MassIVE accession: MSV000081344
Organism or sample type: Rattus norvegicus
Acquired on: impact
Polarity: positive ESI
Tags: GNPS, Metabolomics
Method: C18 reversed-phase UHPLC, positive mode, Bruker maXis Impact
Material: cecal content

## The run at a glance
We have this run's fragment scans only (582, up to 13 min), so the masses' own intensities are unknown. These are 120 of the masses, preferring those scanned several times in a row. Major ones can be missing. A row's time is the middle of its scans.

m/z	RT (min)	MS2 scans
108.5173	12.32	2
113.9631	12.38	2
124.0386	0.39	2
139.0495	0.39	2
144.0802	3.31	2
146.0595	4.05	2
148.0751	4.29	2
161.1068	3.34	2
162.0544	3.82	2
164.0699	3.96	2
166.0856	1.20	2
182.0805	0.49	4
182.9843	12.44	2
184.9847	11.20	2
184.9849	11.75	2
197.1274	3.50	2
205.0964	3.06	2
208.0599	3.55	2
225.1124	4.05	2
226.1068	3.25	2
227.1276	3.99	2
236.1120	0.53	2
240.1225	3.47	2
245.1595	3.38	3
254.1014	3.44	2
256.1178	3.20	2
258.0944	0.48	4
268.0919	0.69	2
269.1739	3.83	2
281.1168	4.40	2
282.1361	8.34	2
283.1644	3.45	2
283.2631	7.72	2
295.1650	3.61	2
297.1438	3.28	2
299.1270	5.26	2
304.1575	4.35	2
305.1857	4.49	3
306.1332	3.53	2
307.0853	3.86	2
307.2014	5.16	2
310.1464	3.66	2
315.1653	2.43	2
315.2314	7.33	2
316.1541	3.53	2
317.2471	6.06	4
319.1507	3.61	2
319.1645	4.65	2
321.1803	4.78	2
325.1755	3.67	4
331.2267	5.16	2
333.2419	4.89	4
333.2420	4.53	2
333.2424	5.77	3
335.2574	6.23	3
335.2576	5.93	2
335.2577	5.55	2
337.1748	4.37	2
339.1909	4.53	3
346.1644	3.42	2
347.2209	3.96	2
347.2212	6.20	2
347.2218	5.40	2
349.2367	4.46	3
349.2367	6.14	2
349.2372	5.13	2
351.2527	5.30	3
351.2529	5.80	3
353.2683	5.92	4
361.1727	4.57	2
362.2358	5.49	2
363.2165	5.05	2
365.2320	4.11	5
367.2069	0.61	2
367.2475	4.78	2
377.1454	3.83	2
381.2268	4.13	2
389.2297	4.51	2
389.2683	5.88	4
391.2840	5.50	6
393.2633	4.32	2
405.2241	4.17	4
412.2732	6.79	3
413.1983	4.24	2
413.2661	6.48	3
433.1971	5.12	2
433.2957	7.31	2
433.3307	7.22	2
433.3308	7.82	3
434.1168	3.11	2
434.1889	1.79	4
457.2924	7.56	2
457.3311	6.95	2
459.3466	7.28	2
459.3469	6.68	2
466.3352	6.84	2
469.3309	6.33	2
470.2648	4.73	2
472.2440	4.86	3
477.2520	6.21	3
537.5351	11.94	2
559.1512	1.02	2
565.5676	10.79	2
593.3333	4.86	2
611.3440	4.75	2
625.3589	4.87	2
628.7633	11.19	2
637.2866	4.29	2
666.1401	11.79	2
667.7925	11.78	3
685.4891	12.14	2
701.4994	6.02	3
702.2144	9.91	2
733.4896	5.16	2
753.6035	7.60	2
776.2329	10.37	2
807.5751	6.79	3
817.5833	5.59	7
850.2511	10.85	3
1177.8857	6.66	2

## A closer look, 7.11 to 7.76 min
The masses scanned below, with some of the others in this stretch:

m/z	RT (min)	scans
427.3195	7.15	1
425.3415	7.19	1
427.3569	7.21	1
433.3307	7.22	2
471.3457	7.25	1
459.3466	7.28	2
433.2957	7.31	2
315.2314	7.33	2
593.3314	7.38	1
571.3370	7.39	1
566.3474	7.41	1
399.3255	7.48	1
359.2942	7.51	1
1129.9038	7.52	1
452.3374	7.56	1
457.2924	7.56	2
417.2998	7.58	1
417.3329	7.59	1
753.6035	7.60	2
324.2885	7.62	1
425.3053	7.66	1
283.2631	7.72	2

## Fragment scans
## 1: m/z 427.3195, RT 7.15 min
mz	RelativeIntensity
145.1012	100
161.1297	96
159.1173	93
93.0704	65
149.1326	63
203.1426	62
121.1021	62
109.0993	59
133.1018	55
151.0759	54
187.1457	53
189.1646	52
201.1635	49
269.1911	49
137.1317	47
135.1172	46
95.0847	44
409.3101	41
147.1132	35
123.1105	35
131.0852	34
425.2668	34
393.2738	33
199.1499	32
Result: Tentative composition C28H43O3+. This spectrum alone may not be enough to confirm it.

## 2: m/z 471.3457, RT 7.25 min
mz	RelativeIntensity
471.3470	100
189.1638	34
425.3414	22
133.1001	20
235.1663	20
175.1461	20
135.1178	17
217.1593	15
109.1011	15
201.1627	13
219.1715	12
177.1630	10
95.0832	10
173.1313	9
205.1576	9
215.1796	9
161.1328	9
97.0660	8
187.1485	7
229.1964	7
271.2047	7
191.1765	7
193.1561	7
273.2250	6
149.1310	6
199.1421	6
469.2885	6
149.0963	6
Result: Likely enoxolone, CC1(C(=O)O)CCC2(C)CCC3(C)C(=CC(=O)C4C5(C)CCC(O)C(C)(C)C5CCC43C)C2C1 (C30H46O4, [M+H]+). Class: Prenol lipids.
Structure candidates for C30H46O4 [M+H]+, most likely first:
- enoxolone, CC1(C(=O)O)CCC2(C)CCC3(C)C(=CC(=O)C4C5(C)CCC(O)C(C)(C)C5CCC43C)C2C1 (0.81)
- something else (0.19)
Peak formulas, by exact mass:
- 109.1011 C8H13+
- 133.1001 C10H13+
- 149.0963 C10H13O+
- 149.1310 C11H17+
- 161.1328 C12H17+
- 173.1313 C13H17+
- 177.1630 C13H21+
- 187.1485 C14H19+
- 189.1638 C14H21+
- 201.1627 C15H21+
- 205.1576 C14H21O+
- 215.1796 C16H23+
- 271.2047 C19H27O+
- 425.3414 C29H45O2+
- 471.3470 C30H47O4+ (precursor)

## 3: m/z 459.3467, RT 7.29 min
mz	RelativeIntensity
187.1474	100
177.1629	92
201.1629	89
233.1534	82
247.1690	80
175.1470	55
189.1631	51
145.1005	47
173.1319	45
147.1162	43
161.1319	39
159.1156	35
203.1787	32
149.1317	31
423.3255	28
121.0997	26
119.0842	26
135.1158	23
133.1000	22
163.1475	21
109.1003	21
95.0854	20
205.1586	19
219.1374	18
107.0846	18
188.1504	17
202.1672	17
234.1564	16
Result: Ion C29H47O4+, likely [M+H]+ of C29H46O4; structure open. Class: Prenol lipids.
Peak formulas, by exact mass:
- 95.0854 C7H11+
- 107.0846 C8H11+
- 109.1003 C8H13+
- 119.0842 C9H11+
- 121.0997 C9H13+
- 133.1000 C10H13+
- 135.1158 C10H15+
- 145.1005 C11H13+
- 147.1162 C11H15+
- 149.1317 C11H17+
- 159.1156 C12H15+
- 161.1319 C12H17+
- 163.1475 C12H19+
- 173.1319 C13H17+
- 175.1470 C13H19+
- 177.1629 C13H21+
- 187.1474 C14H19+
- 189.1631 C14H21+
- 201.1629 C15H21+
- 203.1787 C15H23+
- 205.1586 C14H21O+
- 219.1374 C14H19O2+
- 233.1534 C15H21O2+
- 247.1690 C16H23O2+
- 423.3255 C29H43O2+

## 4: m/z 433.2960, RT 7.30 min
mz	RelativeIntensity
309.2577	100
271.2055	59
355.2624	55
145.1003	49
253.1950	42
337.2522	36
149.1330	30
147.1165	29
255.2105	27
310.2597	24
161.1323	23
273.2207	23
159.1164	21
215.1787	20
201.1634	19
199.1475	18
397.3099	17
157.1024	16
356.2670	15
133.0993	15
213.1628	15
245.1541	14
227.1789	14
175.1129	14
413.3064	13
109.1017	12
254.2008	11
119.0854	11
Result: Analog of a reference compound (CC(C=CC(=O)O)C1CCC2C3CCC4CC(O)CCC4(C)C3CC(O)C12C); mass difference +42.0106, +C2H2O. So [M+H]+ of C26H40O5. The formula is firmer than the structure.
Peak formulas, by exact mass:
- 109.1017 C8H13+
- 119.0854 C9H11+
- 145.1003 C11H13+
- 147.1165 C11H15+
- 159.1164 C12H15+
- 161.1323 C12H17+
- 199.1475 C15H19+
- 201.1634 C15H21+
- 213.1628 C16H21+
- 215.1787 C16H23+
- 227.1789 C17H23+
- 245.1541 C16H21O2+
- 253.1950 C19H25+
- 255.2105 C19H27+
- 271.2055 C19H27O+
- 309.2577 C23H33+
- 337.2522 C24H33O+
- 355.2624 C24H35O2+

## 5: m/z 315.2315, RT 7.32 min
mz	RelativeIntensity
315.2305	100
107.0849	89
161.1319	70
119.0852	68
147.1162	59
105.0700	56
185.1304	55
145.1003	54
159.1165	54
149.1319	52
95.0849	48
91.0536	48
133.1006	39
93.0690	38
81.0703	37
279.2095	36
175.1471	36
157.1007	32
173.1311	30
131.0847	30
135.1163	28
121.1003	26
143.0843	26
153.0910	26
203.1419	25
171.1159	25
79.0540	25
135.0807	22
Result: Ion formula C21H31O2+; adduct and structure open.
Structure candidates, most likely first:
- 16-Dehydropregnenolone, CC(=O)C1=CCC2C3CC=C4CC(O)CCC4(C)C3CCC12C as [M+H]+ (0.10)
- 5beta-dihydrodeoxycorticosterone, CC12CCC(=O)CC1CCC1C2CCC2(C)C(C(=O)CO)CCC12 as [M+H-H2O]+ (0.05)
- something else (0.85)
Peak formulas, by exact mass:
- 79.0540 C6H7+
- 81.0703 C6H9+
- 91.0536 C7H7+
- 93.0690 C7H9+
- 95.0849 C7H11+
- 105.0700 C8H9+
- 107.0849 C8H11+
- 119.0852 C9H11+
- 121.1003 C9H13+
- 131.0847 C10H11+
- 133.1006 C10H13+
- 135.0807 C9H11O+
- 135.1163 C10H15+
- 143.0843 C11H11+
- 145.1003 C11H13+
- 147.1162 C11H15+
- 149.1319 C11H17+
- 153.0910 C9H13O2+
- 157.1007 C12H13+
- 159.1165 C12H15+
- 161.1319 C12H17+
- 171.1159 C13H15+
- 173.1311 C13H17+
- 175.1471 C13H19+
- 203.1419 C14H19O+
- 279.2095 C21H27+
- 315.2305 C21H31O2+ (precursor)

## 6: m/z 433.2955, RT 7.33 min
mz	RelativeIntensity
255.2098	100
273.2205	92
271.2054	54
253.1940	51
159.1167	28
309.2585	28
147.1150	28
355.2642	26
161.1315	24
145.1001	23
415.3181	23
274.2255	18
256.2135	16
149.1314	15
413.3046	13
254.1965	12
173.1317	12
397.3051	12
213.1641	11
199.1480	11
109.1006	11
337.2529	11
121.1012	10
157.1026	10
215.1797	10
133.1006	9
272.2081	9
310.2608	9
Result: Tentative composition C26H41O5+. Class: Steroids and steroid derivatives.
Peak formulas, by exact mass:
- 109.1006 C8H13+
- 121.1012 C9H13+
- 133.1006 C10H13+
- 145.1001 C11H13+
- 149.1314 C11H17+
- 159.1167 C12H15+
- 161.1315 C12H17+
- 173.1317 C13H17+
- 199.1480 C15H19+
- 213.1641 C16H21+
- 215.1797 C16H23+
- 253.1940 C19H25+
- 255.2098 C19H27+
- 271.2054 C19H27O+
- 273.2205 C19H29O+
- 337.2529 C24H33O+

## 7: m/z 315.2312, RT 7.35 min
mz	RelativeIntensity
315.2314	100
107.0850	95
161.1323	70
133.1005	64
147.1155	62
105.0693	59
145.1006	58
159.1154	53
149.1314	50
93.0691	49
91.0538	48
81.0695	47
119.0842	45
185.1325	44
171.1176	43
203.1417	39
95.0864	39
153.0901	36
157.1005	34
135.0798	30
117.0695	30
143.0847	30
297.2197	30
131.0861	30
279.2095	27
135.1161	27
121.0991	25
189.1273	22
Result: Ion formula C21H31O2+; adduct and structure open.
Peak formulas, by exact mass:
- 81.0695 C6H9+
- 91.0538 C7H7+
- 93.0691 C7H9+
- 105.0693 C8H9+
- 107.0850 C8H11+
- 117.0695 C9H9+
- 119.0842 C9H11+
- 133.1005 C10H13+
- 135.0798 C9H11O+
- 135.1161 C10H15+
- 143.0847 C11H11+
- 145.1006 C11H13+
- 147.1155 C11H15+
- 149.1314 C11H17+
- 153.0901 C9H13O2+
- 157.1005 C12H13+
- 159.1154 C12H15+
- 161.1323 C12H17+
- 185.1325 C14H17+
- 189.1273 C13H17O+
- 203.1417 C14H19O+
- 279.2095 C21H27+
- 297.2197 C21H29O+
- 315.2314 C21H31O2+ (precursor)

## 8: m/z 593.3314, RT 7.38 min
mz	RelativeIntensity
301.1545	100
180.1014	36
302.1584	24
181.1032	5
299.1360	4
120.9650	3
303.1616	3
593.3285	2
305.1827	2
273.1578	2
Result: Ion formula C33H45N4O6+; adduct and structure open. Class: Tetrapyrroles and derivatives.
Peak formulas, by exact mass:
- 180.1014 C10H14NO2+
- 299.1360 C17H19N2O3+
- 301.1545 C17H21N2O3+
- 593.3285 C33H45N4O6+ (precursor)

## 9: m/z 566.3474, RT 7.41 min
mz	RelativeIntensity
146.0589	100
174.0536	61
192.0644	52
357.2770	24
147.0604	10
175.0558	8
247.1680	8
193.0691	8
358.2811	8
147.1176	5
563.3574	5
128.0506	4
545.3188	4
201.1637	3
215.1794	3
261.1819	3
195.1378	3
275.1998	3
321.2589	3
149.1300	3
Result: Ion C34H48NO6+, likely [M+H]+ of C34H47NO6; structure open.
Structure candidates for C34H47NO6 [M+H]+, most likely first:
- CC(CCC(=O)O)C1CCC2C3C(O)CC4CC(OC(=O)CC5C(=O)Nc6ccccc65)CCC4(C)C3CCC12C (in silico) (0.17)
- CC(CCC(=O)O)C1CCC2C3CC(O)C4CC(OC(=O)CC5C(=O)Nc6ccccc65)CCC4(C)C3CCC12C (in silico) (0.05)
- something else (0.78)
Peak formulas, by exact mass:
- 146.0589 C9H8NO+
- 174.0536 C10H8NO2+
- 192.0644 C10H10NO3+
- 247.1680 C16H23O2+
- 357.2770 C24H37O2+

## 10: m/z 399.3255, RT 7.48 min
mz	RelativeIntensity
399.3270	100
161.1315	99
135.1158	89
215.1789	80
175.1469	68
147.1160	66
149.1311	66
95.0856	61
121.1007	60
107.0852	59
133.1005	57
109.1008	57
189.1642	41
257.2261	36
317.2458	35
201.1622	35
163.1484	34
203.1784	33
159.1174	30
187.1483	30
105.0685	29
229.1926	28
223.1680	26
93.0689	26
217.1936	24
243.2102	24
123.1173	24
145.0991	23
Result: Ion formula C27H43O2+; adduct and structure open. Class: Steroids and steroid derivatives.
Structure candidates, most likely first:
- 3beta,7beta-Dihydroxy-5beta-cholestan-26-oic acid, CC(CCCC(C)C1CCC2C3C(O)CC4CC(O)CCC4(C)C3CCC12C)C(=O)O as [M+H-2H2O]+ (0.18)
- 3-hydroxy-5-cholestenoic acid, CC(CCCC(C)C1CCC2C3CC=C4CC(O)CCC4(C)C3CCC12C)C(=O)O as [M+H-H2O]+ (0.14)
- something else (0.68)
Peak formulas, by exact mass:
- 93.0689 C7H9+
- 95.0856 C7H11+
- 105.0685 C8H9+
- 107.0852 C8H11+
- 109.1008 C8H13+
- 121.1007 C9H13+
- 123.1173 C9H15+
- 133.1005 C10H13+
- 135.1158 C10H15+
- 147.1160 C11H15+
- 149.1311 C11H17+
- 161.1315 C12H17+
- 163.1484 C12H19+
- 175.1469 C13H19+
- 187.1483 C14H19+
- 201.1622 C15H21+
- 203.1784 C15H23+
- 215.1789 C16H23+
- 217.1936 C16H25+
- 223.1680 C14H23O2+
- 229.1926 C17H25+
- 243.2102 C18H27+
- 257.2261 C19H29+
- 317.2458 C21H33O2+
- 399.3270 C27H43O2+ (precursor)

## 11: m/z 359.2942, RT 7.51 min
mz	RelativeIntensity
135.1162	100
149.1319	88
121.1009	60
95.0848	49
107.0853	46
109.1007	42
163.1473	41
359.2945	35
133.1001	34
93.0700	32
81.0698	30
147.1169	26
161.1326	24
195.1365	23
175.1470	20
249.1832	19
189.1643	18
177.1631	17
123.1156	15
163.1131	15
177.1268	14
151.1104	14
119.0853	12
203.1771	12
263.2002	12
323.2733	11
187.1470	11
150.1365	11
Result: Ion formula C24H39O2+; adduct and structure open. Class: Steroids and steroid derivatives.
Peak formulas, by exact mass:
- 81.0698 C6H9+
- 93.0700 C7H9+
- 95.0848 C7H11+
- 107.0853 C8H11+
- 109.1007 C8H13+
- 119.0853 C9H11+
- 121.1009 C9H13+
- 123.1156 C9H15+
- 133.1001 C10H13+
- 135.1162 C10H15+
- 147.1169 C11H15+
- 149.1319 C11H17+
- 151.1104 C10H15O+
- 161.1326 C12H17+
- 163.1473 C12H19+
- 175.1470 C13H19+
- 177.1268 C12H17O+
- 177.1631 C13H21+
- 187.1470 C14H19+
- 195.1365 C12H19O2+
- 249.1832 C16H25O2+
- 263.2002 C17H27O2+
- 323.2733 C24H35+
- 359.2945 C24H39O2+ (precursor)

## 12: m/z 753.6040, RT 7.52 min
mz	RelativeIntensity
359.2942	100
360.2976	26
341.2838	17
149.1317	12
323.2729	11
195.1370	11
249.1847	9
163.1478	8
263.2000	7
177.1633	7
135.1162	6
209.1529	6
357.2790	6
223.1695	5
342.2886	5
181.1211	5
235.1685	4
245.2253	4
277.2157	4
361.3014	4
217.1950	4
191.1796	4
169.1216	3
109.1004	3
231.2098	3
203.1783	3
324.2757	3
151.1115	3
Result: Ion formula C48H81O6+; adduct and structure open. Class: Steroids and steroid derivatives.
Peak formulas, by exact mass:
- 135.1162 C10H15+
- 149.1317 C11H17+
- 163.1478 C12H19+
- 177.1633 C13H21+
- 181.1211 C11H17O2+
- 195.1370 C12H19O2+
- 209.1529 C13H21O2+
- 223.1695 C14H23O2+
- 235.1685 C15H23O2+
- 245.2253 C18H29+
- 249.1847 C16H25O2+
- 263.2000 C17H27O2+
- 323.2729 C24H35+
- 341.2838 C24H37O+
- 357.2790 C24H37O2+
- 359.2942 C24H39O2+

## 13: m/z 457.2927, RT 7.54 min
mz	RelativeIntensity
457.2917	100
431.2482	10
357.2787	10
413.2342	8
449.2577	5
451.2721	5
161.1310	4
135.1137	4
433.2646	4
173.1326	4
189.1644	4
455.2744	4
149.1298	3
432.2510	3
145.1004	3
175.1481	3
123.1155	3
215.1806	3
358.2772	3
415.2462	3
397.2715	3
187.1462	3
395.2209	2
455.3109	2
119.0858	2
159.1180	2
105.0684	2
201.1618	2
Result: Tentative composition C26H42NaO5+. This ion alone may not settle the call.

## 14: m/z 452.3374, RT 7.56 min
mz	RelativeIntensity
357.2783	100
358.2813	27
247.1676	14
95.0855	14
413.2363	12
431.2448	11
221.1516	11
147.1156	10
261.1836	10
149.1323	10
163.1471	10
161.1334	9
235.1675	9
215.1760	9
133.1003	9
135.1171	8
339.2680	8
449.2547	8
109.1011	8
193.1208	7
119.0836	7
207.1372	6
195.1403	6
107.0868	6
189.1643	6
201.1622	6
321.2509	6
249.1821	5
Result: Ion C26H46NO5+, likely [M+NH4]+ of C26H42O5; structure open. Class: Steroids and steroid derivatives.
Structure candidates for C26H42O5 [M+NH4]+, most likely first:
- CC(=O)OC1CCC2(C)C(CCC3C2CC(O)C2(C)C(C(C)CCC(=O)O)CCC32)C1 (0.34)
- CC(=O)OC1CCC2(C)C(C1)CC(O)C1C2CCC2(C)C(C(C)CCC(=O)O)CCC12 (0.10)
- CC(=O)OC1CC2C(CCC3CC(O)CCC32C)C2CCC(C(C)CCC(=O)O)C12C (0.07)
- CC(=O)OC1CCC2(C)C3CCC4(C)C(C(C)CCC(=O)O)CCC4C3CCC2(O)C1 (0.05)
- CC(=O)OC1CC2CC(O)CCC2(C)C2CCC3(C)C(C(C)CCC(=O)O)CCC3C12 (0.05)
- something else (0.39)
Peak formulas, by exact mass:
- 95.0855 C7H11+
- 109.1011 C8H13+
- 133.1003 C10H13+
- 135.1171 C10H15+
- 147.1156 C11H15+
- 149.1323 C11H17+
- 163.1471 C12H19+
- 193.1208 C12H17O2+
- 201.1622 C15H21+
- 207.1372 C13H19O2+
- 221.1516 C14H21O2+
- 235.1675 C15H23O2+
- 247.1676 C16H23O2+
- 261.1836 C17H25O2+
- 339.2680 C24H35O+
- 357.2783 C24H37O2+

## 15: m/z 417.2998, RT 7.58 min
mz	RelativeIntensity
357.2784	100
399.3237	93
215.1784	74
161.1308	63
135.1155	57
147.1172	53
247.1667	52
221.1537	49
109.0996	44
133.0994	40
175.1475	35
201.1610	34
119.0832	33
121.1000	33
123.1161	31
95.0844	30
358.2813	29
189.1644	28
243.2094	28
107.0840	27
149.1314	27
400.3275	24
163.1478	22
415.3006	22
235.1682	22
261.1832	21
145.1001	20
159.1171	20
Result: Ion formula C26H41O4+; adduct and structure open. Class: Steroids and steroid derivatives.
Peak formulas, by exact mass:
- 95.0844 C7H11+
- 121.1000 C9H13+
- 123.1161 C9H15+
- 135.1155 C10H15+
- 145.1001 C11H13+
- 147.1172 C11H15+
- 149.1314 C11H17+
- 159.1171 C12H15+
- 161.1308 C12H17+
- 163.1478 C12H19+
- 175.1475 C13H19+
- 215.1784 C16H23+
- 221.1537 C14H21O2+
- 235.1682 C15H23O2+
- 243.2094 C18H27+
- 247.1667 C16H23O2+
- 261.1832 C17H25O2+
- 357.2784 C24H37O2+

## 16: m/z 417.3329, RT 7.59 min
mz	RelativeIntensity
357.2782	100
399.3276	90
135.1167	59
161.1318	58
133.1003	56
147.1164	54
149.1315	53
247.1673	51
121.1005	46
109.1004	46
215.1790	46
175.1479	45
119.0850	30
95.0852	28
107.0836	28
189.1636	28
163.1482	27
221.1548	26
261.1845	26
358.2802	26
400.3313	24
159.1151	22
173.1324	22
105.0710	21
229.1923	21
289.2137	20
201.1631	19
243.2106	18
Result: Ion formula C27H45O3+; adduct and structure open.
Structure candidates for C27H46O4 [M+H-H2O]+, most likely first:
- CC(C)OC1CC2CC(O)CCC2(C)C2CCC3(C)C(C(C)CCC(=O)O)CCC3C12 (0.07)
- CC(C)OC(=O)CCC(C)C1CCC2C3C(O)CC4CC(O)CCC4(C)C3CCC12C (0.05)
- CC(C)OC1CCC2(C)C(C1)CC(O)C1C2CCC2(C)C(C(C)CCC(=O)O)CCC12 (0.05)
- something else (0.83)
Peak formulas, by exact mass:
- 95.0852 C7H11+
- 109.1004 C8H13+
- 119.0850 C9H11+
- 121.1005 C9H13+
- 133.1003 C10H13+
- 135.1167 C10H15+
- 147.1164 C11H15+
- 149.1315 C11H17+
- 159.1151 C12H15+
- 161.1318 C12H17+
- 163.1482 C12H19+
- 173.1324 C13H17+
- 175.1479 C13H19+
- 189.1636 C14H21+
- 201.1631 C15H21+
- 215.1790 C16H23+
- 243.2106 C18H27+
- 247.1673 C16H23O2+
- 261.1845 C17H25O2+
- 289.2137 C19H29O2+
- 357.2782 C24H37O2+

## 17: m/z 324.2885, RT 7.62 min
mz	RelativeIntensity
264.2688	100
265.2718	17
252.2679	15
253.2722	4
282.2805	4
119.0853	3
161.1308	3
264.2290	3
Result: Likely the lipid Cer 20:1;O2 (C20H39NO3, [M+H-H2O]+).
Peak formulas, by exact mass:
- 252.2679 C17H34N+
- 264.2688 C18H34N+

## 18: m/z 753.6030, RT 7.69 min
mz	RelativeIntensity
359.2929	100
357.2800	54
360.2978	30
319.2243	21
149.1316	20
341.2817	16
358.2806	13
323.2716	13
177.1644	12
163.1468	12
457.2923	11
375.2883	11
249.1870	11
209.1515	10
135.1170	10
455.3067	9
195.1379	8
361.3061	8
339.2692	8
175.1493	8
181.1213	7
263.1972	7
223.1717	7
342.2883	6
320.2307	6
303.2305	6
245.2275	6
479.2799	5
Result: Ion formula C48H81O6+; adduct and structure open. Class: Steroids and steroid derivatives.
Peak formulas, by exact mass:
- 135.1170 C10H15+
- 149.1316 C11H17+
- 163.1468 C12H19+
- 181.1213 C11H17O2+
- 195.1379 C12H19O2+
- 209.1515 C13H21O2+
- 303.2305 C20H31O2+
- 319.2243 C20H31O3+
- 323.2716 C24H35+
- 341.2817 C24H37O+
- 359.2929 C24H39O2+
- 375.2883 C24H39O3+
- 457.2923 C28H41O5+

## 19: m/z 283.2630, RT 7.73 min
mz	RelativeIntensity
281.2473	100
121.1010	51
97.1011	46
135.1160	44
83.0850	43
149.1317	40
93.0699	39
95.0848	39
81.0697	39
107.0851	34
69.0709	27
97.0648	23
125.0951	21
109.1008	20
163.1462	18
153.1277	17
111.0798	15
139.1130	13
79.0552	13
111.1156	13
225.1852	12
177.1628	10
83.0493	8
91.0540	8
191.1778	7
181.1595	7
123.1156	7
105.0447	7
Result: Tentative composition C18H35O2+.
Peak formulas, by exact mass:
- 81.0697 C6H9+
- 83.0493 C5H7O+
- 83.0850 C6H11+
- 91.0540 C7H7+
- 93.0699 C7H9+
- 95.0848 C7H11+
- 97.0648 C6H9O+
- 97.1011 C7H13+
- 107.0851 C8H11+
- 109.1008 C8H13+
- 111.0798 C7H11O+
- 111.1156 C8H15+
- 121.1010 C9H13+
- 123.1156 C9H15+
- 125.0951 C8H13O+
- 135.1160 C10H15+
- 149.1317 C11H17+
- 153.1277 C10H17O+
- 225.1852 C14H25O2+

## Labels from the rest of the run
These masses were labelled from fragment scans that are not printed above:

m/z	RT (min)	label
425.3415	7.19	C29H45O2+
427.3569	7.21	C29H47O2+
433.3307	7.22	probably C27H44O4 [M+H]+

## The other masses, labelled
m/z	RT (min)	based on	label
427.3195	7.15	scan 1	tentatively C28H43O3+
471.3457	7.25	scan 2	likely enoxolone, C30H46O4 [M+H]+
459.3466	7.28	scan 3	probably C29H46O4 [M+H]+
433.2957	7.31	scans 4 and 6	probably C26H40O5 [M+H]+
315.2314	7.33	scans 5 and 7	C21H31O2+
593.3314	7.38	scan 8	C33H45N4O6+
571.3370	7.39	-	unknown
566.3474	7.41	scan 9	probably C34H47NO6 [M+H]+
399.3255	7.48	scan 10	C27H43O2+
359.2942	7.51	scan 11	C24H39O2+
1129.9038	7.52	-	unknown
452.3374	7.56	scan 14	probably C26H42O5 [M+NH4]+
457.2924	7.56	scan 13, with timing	probably [M+Na]+ of the molecule that gives 452.3374 (C26H42O5)
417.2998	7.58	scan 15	C26H41O4+
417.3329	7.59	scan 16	C27H45O3+
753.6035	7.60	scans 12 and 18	C48H81O6+
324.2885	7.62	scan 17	likely Cer 20:1;O2, C20H39NO3 [M+H-H2O]+
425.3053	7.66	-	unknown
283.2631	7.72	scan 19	tentatively C18H35O2+

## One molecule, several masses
- At 7.56 min, 2 masses probably come from one molecule, C26H42O5: 452.3374 [M+NH4]+ and 457.2924 [M+Na]+.